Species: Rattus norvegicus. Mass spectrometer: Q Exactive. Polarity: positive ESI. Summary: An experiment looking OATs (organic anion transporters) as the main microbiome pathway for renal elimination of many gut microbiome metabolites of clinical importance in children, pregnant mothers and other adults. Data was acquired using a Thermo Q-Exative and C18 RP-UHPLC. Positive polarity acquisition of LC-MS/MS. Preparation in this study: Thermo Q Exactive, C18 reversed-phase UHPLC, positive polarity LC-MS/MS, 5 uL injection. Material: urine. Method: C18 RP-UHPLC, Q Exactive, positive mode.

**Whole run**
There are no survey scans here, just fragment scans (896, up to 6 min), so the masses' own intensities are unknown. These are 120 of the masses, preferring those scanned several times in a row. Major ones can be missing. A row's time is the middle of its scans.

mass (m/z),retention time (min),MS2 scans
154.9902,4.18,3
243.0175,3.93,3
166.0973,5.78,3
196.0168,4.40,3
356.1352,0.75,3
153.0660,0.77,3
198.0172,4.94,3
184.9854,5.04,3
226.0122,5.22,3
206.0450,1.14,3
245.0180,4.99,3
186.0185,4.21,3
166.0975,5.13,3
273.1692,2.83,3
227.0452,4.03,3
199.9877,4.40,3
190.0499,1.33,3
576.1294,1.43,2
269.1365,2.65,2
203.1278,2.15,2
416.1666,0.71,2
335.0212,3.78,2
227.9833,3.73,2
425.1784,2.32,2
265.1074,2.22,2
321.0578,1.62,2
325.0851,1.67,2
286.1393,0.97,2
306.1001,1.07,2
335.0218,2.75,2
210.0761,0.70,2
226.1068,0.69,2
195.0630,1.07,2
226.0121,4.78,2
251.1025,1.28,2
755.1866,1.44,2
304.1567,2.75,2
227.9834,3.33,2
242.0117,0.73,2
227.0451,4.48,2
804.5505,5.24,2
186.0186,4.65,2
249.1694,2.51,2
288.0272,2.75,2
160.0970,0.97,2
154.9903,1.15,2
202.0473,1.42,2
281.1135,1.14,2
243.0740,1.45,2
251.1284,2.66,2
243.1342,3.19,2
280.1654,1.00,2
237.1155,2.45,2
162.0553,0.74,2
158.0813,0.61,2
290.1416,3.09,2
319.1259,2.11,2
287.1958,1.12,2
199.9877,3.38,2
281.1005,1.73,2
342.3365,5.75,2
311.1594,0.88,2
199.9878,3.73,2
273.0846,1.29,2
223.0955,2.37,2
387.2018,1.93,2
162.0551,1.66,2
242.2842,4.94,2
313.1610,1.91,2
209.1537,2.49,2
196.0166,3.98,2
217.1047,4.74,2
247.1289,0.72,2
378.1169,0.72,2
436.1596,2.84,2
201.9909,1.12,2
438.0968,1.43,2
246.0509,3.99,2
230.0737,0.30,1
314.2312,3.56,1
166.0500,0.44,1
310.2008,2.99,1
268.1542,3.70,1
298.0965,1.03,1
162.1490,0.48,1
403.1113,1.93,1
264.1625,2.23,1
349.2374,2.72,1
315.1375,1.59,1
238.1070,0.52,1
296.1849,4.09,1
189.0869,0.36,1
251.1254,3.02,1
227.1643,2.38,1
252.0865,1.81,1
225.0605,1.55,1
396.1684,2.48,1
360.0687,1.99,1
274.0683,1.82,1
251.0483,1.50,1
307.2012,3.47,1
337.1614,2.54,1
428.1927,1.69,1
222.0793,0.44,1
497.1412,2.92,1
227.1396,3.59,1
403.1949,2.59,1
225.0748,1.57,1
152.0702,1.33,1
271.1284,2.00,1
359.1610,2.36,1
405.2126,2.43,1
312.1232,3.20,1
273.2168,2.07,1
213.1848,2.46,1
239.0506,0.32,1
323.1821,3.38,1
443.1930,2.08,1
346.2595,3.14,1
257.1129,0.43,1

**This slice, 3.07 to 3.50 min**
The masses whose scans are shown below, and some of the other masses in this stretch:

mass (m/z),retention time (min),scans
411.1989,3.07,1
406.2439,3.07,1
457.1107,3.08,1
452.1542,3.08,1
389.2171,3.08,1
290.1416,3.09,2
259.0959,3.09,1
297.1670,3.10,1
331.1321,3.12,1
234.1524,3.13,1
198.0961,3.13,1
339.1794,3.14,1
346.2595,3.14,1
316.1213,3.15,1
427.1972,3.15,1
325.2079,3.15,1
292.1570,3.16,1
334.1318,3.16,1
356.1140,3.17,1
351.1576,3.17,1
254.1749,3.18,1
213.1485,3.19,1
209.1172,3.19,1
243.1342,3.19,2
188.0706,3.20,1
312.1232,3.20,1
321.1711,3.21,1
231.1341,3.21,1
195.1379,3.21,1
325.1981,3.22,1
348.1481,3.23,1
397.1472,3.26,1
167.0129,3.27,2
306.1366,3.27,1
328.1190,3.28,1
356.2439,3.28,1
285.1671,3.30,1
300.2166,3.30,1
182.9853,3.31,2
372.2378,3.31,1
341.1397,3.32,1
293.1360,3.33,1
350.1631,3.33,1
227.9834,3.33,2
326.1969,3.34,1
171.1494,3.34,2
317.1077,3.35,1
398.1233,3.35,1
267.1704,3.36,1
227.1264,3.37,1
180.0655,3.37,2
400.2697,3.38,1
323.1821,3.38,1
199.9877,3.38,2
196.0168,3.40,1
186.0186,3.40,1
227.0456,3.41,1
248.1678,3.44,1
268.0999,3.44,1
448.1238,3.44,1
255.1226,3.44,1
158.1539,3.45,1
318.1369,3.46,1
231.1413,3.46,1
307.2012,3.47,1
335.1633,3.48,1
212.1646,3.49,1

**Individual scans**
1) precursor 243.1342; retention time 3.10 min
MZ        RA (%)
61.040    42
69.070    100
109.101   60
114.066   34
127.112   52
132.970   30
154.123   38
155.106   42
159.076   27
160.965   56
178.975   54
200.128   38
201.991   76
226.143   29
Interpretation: Tentative composition C11H19N2O4+. This scan alone may not settle the call. (p = 0.78).
Peak formulas, by exact mass: 69.070 = C5H9+; 109.101 = C8H13+; 127.112 = C8H15O+; 154.123 = C9H16NO+; 155.106 = C9H15O2+; 159.076 = C6H11N2O3+; 200.128 = C10H18NO3+

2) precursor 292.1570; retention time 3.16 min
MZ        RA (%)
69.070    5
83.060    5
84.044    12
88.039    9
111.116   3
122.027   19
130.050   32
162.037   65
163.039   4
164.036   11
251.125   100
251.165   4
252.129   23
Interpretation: Tentative composition C13H26NO4S+. This scan alone may not settle the call. Much of the strong signal is not assigned to this ion.

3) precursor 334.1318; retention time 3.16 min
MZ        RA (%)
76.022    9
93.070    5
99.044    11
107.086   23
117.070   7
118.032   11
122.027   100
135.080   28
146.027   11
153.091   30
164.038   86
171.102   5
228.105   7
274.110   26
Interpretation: Likely formula C14H23NO6S ([M+H]+, ion C14H24NO6S+). (p = 0.96).
Ranked candidates for C14H23NO6S [M+H]+: CC(=O)NC(CSC1CC(=O)OC1CCCCCO)C(=O)O (8%); CCCCC(O)C1OC(=O)CC1SCC(NC(C)=O)C(=O)O (in silico) (3%); none of these (89%)
Peak formulas, by exact mass: 76.022 = C2H6NS+; 93.070 = C7H9+; 99.044 = C5H7O2+; 107.086 = C8H11+; 117.070 = C9H9+; 118.032 = C4H8NOS+; 122.027 = C3H8NO2S+; 135.080 = C9H11O+; 146.027 = C5H8NO2S+; 153.091 = C9H13O2+; 164.038 = C5H10NO3S+; 171.102 = C9H15O3+; 228.105 = C11H18NO2S+; 274.110 = C12H20NO4S+

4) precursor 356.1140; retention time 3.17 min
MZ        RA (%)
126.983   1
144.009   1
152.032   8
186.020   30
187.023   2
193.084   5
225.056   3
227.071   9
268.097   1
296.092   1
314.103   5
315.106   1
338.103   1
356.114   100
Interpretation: Comes out with scan 3, and together they fit one molecule, C14H23NO6S, as [M+H]+ there and [M+Na]+ here. That would make the ion C14H23NNaO6S+.
Peak formulas, by exact mass: 152.032 = C5H7NNaO3+; 193.084 = C9H14NaO3+; 225.056 = C9H14NaO3S+; 227.071 = C9H16NaO3S+; 296.092 = C12H19NNaO4S+; 314.103 = C12H21NNaO5S+; 356.114 = C14H23NNaO6S+ precursor

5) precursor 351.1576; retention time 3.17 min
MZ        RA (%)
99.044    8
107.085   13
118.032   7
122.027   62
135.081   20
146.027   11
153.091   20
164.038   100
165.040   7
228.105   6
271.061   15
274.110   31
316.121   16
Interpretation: Elutes with scan 3, and together they fit one molecule, C14H23NO6S, as [M+H]+ there and [M+NH4]+ here. That would make the ion C14H27N2O6S+.
Peak formulas, by exact mass: 99.044 = C5H7O2+; 107.085 = C8H11+; 118.032 = C4H8NOS+; 122.027 = C3H8NO2S+; 135.081 = C9H11O+; 146.027 = C5H8NO2S+; 153.091 = C9H13O2+; 164.038 = C5H10NO3S+; 228.105 = C11H18NO2S+; 274.110 = C12H20NO4S+; 316.121 = C14H22NO5S+

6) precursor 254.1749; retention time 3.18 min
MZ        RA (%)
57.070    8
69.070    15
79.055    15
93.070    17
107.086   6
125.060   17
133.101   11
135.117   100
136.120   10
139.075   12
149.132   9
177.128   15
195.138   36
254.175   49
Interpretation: The ion is C14H24NO3+. (p = 0.99).
Peak formulas, by exact mass: 57.070 = C4H9+; 69.070 = C5H9+; 79.055 = C6H7+; 93.070 = C7H9+; 107.086 = C8H11+; 125.060 = C7H9O2+; 133.101 = C10H13+; 135.117 = C10H15+; 139.075 = C8H11O2+; 149.132 = C11H17+; 177.128 = C12H17O+; 195.138 = C12H19O2+; 254.175 = C14H24NO3+ precursor

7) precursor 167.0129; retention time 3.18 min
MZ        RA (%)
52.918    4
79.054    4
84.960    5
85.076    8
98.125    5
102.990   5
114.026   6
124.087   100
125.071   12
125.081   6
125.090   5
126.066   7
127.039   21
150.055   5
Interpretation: Probably not a sample metabolite as such: iron adduct ion, FeC5H12ONa+. This scan alone may not settle the call. (p = 0.90)

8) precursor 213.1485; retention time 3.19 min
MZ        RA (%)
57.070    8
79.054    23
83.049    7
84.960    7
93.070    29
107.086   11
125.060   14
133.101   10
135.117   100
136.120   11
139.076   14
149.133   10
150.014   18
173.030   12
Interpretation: The ion is C12H21O3+. (p = 1.00).
Peak formulas, by exact mass: 57.070 = C4H9+; 79.054 = C6H7+; 83.049 = C5H7O+; 93.070 = C7H9+; 107.086 = C8H11+; 125.060 = C7H9O2+; 133.101 = C10H13+; 135.117 = C10H15+; 139.076 = C8H11O2+; 149.133 = C11H17+

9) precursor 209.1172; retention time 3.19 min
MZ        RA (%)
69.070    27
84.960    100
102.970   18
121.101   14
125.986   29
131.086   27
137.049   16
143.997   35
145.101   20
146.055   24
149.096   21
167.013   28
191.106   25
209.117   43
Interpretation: The ion is C12H17O3+. Much of the strong signal is not assigned to this ion.

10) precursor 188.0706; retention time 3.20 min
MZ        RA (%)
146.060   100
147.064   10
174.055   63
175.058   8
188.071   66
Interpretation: The ion is C11H10NO2+. (p = 1.00).
Peak formulas, by exact mass: 146.060 = C9H8NO+; 174.055 = C10H8NO2+; 188.071 = C11H10NO2+ precursor

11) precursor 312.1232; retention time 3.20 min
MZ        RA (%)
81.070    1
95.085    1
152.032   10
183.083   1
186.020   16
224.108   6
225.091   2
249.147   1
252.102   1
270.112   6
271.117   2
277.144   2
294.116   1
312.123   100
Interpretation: Likely formula C13H23NO4S ([M+Na]+, ion C13H23NNaO4S+). This ion alone may not settle the call. (p = 0.86).
Peak formulas, by exact mass: 81.070 = C6H9+; 95.085 = C7H11+; 152.032 = C5H7NNaO3+; 186.020 = C5H9NNaO3S+; 224.108 = C10H19NNaOS+; 225.091 = C10H18NaO2S+; 249.147 = C13H22NaO3+; 252.102 = C11H19NNaO2S+; 270.112 = C11H21NNaO3S+; 312.123 = C13H23NNaO4S+ precursor

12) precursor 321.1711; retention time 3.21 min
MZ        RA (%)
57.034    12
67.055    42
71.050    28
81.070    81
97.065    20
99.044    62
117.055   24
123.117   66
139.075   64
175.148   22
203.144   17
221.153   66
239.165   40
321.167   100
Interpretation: Tentative formulas, best first: C18H25O5+, score 0.69. If right, neutral C18H24O5, [M+H]+. Assuming C18H25O5+: assigned product ions: 239.165 C14H23O3+, 221.153 C14H21O2+, 175.148 C13H19+, 139.075 C8H11O2+, 123.117 C9H15+, 117.055 C5H9O3+, 99.044 C5H7O2+, 97.065 C6H9O+, 81.070 C6H9+, 71.050 C4H7O+, 67.055 C5H7+, 57.034 C3H5O+.

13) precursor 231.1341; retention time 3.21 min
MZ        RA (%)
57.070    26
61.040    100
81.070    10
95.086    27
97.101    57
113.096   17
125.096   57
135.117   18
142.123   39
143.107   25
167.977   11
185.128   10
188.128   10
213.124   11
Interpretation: Likely formula C10H18N2O4 ([M+H]+, ion C10H19N2O4+). (p = 0.93).
Peak formulas, by exact mass: 57.070 = C4H9+; 81.070 = C6H9+; 95.086 = C7H11+; 97.101 = C7H13+; 113.096 = C7H13O+; 125.096 = C8H13O+; 142.123 = C8H16NO+; 143.107 = C8H15O2+; 185.128 = C9H17N2O2+; 188.128 = C9H18NO3+; 213.124 = C10H17N2O3+

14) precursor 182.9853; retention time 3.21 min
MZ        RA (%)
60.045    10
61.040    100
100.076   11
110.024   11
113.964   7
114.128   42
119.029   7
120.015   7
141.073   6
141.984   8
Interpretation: Unassigned.

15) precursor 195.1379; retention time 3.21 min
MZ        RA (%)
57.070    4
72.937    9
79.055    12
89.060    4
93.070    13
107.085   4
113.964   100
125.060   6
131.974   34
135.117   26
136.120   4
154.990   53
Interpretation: Likely formula C12H18O2 ([M+H]+, ion C12H19O2+). Much of the strong signal is not assigned to this ion.

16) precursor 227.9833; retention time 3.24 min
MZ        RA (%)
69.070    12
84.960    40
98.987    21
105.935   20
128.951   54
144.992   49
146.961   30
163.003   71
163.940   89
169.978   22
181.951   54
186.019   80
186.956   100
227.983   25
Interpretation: Reads as inorganic or metal-containing ion. (p = 0.80)

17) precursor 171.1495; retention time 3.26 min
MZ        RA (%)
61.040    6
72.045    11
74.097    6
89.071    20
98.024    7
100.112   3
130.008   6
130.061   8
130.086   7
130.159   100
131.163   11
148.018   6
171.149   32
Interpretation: Tentative composition C9H19N2O+. This spectrum alone may not be enough to confirm it. Much of the strong signal is not assigned to this ion.

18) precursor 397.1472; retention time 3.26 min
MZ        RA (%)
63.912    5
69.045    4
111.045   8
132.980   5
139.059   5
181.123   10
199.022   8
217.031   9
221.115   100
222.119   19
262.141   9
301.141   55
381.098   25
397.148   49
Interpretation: Likely formula C17H26O9 ([M+Na]+, ion C17H26NaO9+). (p = 0.94).
Peak formulas, by exact mass: 111.045 = C6H7O2+; 181.123 = C11H17O2+; 199.022 = C6H8NaO6+; 217.031 = C6H10NaO7+; 221.115 = C11H18NaO3+; 301.141 = C16H22NaO4+; 397.148 = C17H26NaO9+ precursor

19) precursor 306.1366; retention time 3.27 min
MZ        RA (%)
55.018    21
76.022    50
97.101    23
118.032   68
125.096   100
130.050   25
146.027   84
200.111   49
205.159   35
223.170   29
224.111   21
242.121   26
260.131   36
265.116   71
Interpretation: Likely formula C13H23NO5S ([M+H]+, ion C13H24NO5S+). (p = 0.92). Likely class: Carboxylic acids and derivatives.
Peak formulas, by exact mass: 55.018 = C3H3O+; 76.022 = C2H6NS+; 97.101 = C7H13+; 118.032 = C4H8NOS+; 125.096 = C8H13O+; 130.050 = C5H8NO3+; 146.027 = C5H8NO2S+; 200.111 = C10H18NOS+; 224.111 = C12H18NOS+; 242.121 = C12H20NO2S+; 260.131 = C12H22NO3S+

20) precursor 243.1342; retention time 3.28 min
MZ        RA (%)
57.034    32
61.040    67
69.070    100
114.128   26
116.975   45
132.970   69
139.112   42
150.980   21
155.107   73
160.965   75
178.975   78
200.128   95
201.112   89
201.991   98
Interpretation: Tentative composition C11H19N2O4+. This scan alone may not settle the call. (p = 0.78).
Peak formulas, by exact mass: 57.034 = C3H5O+; 69.070 = C5H9+; 114.128 = C7H16N+; 139.112 = C9H15O+; 155.107 = C9H15O2+; 200.128 = C10H18NO3+; 201.112 = C10H17O4+

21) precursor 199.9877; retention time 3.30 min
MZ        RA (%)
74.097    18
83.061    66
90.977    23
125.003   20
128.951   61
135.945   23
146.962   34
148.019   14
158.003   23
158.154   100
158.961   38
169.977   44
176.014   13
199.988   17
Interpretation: Probably not a sample metabolite as such: iron adduct ion, FeC5H8N2O3+. This scan alone may not settle the call. (p = 0.94)

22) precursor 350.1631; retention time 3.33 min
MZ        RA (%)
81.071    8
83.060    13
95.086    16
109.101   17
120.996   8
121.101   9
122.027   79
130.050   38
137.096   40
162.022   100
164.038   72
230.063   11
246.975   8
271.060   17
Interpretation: Tentative composition C15H28NO6S+. (p = 0.59).
Peak formulas, by exact mass: 81.071 = C6H9+; 95.086 = C7H11+; 109.101 = C8H13+; 120.996 = C3H5O3S+; 121.101 = C9H13+; 122.027 = C3H8NO2S+; 130.050 = C5H8NO3+; 137.096 = C9H13O+; 162.022 = C5H8NO3S+; 164.038 = C5H10NO3S+

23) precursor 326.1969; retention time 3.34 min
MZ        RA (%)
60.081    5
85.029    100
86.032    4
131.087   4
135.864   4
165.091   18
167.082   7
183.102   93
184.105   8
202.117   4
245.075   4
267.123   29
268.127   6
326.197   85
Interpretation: CAR 10:3;O, C17H27NO5, [M+H]+; acylcarnitine by its class-specific fragments.
Peak formulas, by exact mass: 60.081 = C3H10N+; 85.029 = C4H5O2+; 165.091 = C10H13O2+; 183.102 = C10H15O3+; 267.123 = C14H19O5+; 326.197 = C17H28NO5+ precursor

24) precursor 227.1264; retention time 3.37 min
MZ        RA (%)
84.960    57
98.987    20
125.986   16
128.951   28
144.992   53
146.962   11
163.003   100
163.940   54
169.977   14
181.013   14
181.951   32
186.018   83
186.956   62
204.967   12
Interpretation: Not annotated.

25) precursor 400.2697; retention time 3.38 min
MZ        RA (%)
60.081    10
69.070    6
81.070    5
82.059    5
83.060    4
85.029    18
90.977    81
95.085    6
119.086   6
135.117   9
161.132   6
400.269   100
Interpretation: Tentative composition C21H38NO6+.

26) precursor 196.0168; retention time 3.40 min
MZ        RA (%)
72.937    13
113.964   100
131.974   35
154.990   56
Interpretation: Reads as inorganic or metal-containing ion. (p = 0.80)

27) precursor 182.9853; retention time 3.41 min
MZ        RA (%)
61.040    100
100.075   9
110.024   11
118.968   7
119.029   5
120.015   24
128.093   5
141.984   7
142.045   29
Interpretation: Reads as inorganic or metal-containing ion. This scan alone may not settle the call. (p = 0.78)

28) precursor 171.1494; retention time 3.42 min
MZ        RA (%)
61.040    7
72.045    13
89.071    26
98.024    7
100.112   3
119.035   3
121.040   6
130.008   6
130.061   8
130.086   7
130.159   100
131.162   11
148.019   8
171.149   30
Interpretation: Tentative composition C9H19N2O+. This spectrum alone may not be enough to confirm it. Much of the strong signal is not assigned to this ion.

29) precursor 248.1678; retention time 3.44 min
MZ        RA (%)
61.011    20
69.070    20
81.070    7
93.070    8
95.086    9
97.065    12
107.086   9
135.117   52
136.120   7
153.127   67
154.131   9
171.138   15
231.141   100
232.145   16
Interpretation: The ion is C12H26NO2S+. (p = 0.98).
Peak formulas, by exact mass: 61.011 = C2H5S+; 69.070 = C5H9+; 81.070 = C6H9+; 93.070 = C7H9+; 95.086 = C7H11+; 97.065 = C6H9O+; 107.086 = C8H11+; 135.117 = C10H15+; 153.127 = C10H17O+; 171.138 = C10H19O2+; 231.141 = C12H23O2S+

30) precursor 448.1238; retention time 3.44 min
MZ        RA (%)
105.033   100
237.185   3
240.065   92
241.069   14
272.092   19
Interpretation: Likely formula C21H21NO10 ([M+H]+, ion C21H22NO10+). (p = 0.98).
Peak formulas, by exact mass: 105.033 = C7H5O+; 240.065 = C14H10NO3+; 272.092 = C15H14NO4+

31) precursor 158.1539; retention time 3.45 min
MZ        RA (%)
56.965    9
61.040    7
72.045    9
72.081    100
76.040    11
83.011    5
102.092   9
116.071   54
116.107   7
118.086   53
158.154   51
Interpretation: Likely formula C9H19NO ([M+H]+, ion C9H20NO+).

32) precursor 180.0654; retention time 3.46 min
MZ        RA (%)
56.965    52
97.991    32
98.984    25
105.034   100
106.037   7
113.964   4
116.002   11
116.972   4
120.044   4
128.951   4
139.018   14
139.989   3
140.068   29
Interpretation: The ion is C9H10NO3+. Much of the strong signal is not assigned to this ion.

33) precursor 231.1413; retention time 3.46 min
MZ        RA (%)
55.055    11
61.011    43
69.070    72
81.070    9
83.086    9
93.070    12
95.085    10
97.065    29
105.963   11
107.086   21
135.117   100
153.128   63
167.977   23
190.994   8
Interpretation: The ion is C12H23O2S+. (p = 0.99).
Peak formulas, by exact mass: 55.055 = C4H7+; 61.011 = C2H5S+; 69.070 = C5H9+; 81.070 = C6H9+; 83.086 = C6H11+; 93.070 = C7H9+; 95.085 = C7H11+; 97.065 = C6H9O+; 107.086 = C8H11+; 135.117 = C10H15+; 153.128 = C10H17O+

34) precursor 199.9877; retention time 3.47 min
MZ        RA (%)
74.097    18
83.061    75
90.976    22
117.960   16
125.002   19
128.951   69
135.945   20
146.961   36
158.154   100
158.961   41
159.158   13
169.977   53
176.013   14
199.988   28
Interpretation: Probably not a sample metabolite as such: iron adduct ion, FeC5H8N2O3+. This scan alone may not settle the call. (p = 0.94)

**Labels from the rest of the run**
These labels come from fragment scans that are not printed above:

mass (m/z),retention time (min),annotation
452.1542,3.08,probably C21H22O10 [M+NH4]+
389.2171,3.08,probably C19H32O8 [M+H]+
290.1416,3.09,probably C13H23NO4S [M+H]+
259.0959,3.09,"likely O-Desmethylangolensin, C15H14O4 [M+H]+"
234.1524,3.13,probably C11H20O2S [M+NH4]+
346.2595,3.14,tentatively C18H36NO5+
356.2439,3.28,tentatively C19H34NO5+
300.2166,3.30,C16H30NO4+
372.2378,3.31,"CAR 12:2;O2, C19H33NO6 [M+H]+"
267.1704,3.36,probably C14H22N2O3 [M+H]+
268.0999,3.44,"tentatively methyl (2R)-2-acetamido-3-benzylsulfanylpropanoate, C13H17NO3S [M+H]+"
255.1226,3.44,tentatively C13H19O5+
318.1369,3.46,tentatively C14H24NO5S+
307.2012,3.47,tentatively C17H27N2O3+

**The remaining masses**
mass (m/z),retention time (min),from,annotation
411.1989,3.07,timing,probably [M+Na]+ of the molecule that gives 389.2171 (C19H32O8)
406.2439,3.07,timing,probably [M+NH4]+ of the molecule that gives 389.2171 (C19H32O8)
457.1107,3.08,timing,probably [M+Na]+ of the molecule that gives 452.1542 (C21H22O10)
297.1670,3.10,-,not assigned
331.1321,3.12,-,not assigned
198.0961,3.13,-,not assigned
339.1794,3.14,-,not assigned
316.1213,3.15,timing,probably [M+H-H2O]+ of the molecule that gives 334.1318 (C14H23NO6S)
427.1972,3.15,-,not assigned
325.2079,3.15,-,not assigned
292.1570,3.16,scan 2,tentatively C13H26NO4S+ (the spectrum may be mixed)
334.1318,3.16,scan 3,probably C14H23NO6S [M+H]+
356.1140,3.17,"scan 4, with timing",probably [M+Na]+ of the molecule that gives 334.1318 (C14H23NO6S)
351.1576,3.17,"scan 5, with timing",probably [M+NH4]+ of the molecule that gives 334.1318 (C14H23NO6S)
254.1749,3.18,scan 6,C14H24NO3+
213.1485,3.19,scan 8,C12H21O3+
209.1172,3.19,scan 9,probably C12H17O3+ (the spectrum may be mixed)
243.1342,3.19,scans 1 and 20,tentatively C11H19N2O4+
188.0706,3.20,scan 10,C11H10NO2+
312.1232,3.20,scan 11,probably C13H23NO4S [M+Na]+
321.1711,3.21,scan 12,not assigned
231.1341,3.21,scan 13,probably C10H18N2O4 [M+H]+
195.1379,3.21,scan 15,probably C12H18O2 [M+H]+ (the spectrum may be mixed)
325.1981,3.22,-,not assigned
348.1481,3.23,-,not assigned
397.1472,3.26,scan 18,probably C17H26O9 [M+Na]+
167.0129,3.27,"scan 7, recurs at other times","probably an iron adduct ion (perhaps background, or a peak's tail)"
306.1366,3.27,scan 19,probably C13H23NO5S [M+H]+
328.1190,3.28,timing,probably [M+Na]+ of the molecule that gives 306.1366 (C13H23NO5S)
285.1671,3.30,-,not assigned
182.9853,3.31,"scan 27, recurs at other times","probably an inorganic or metal-containing ion (perhaps background, or a peak's tail)"
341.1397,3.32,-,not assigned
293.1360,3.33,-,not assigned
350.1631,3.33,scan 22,tentatively C15H28NO6S+
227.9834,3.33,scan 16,probably an inorganic or metal-containing ion
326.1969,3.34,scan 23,"CAR 10:3;O, C17H27NO5 [M+H]+"
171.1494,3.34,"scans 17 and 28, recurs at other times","tentatively C9H19N2O+ (the spectrum may be mixed) (perhaps background, or a peak's tail)"
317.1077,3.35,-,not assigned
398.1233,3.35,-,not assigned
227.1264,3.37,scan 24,not assigned
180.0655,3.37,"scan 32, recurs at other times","probably C9H10NO3+ (the spectrum may be mixed) (perhaps background, or a peak's tail)"
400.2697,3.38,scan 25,tentatively C21H38NO6+
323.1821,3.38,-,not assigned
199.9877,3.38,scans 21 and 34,probably an iron adduct ion
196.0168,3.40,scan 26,probably an inorganic or metal-containing ion
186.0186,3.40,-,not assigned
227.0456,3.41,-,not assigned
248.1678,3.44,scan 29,C12H26NO2S+
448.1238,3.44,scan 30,probably C21H21NO10 [M+H]+
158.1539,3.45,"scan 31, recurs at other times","probably C9H19NO [M+H]+ (perhaps background, or a peak's tail)"
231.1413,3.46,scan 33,C12H23O2S+
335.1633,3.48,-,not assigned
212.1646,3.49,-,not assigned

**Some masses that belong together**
- At 3.08 min, 2 masses probably come from one molecule, C21H22O10: 452.1542 [M+NH4]+ and 457.1107 [M+Na]+.
- At 3.08 min, 3 masses probably come from one molecule, C19H32O8: 389.2171 [M+H]+, 411.1989 [M+Na]+ and 406.2439 [M+NH4]+.
- At 3.16 min, 4 masses probably come from one molecule, C14H23NO6S: 334.1318 [M+H]+, 356.1140 [M+Na]+, 351.1576 [M+NH4]+ and 316.1213 [M+H-H2O]+.
- At 3.27 min, 2 masses probably come from one molecule, C13H23NO5S: 306.1366 [M+H]+ and 328.1190 [M+Na]+.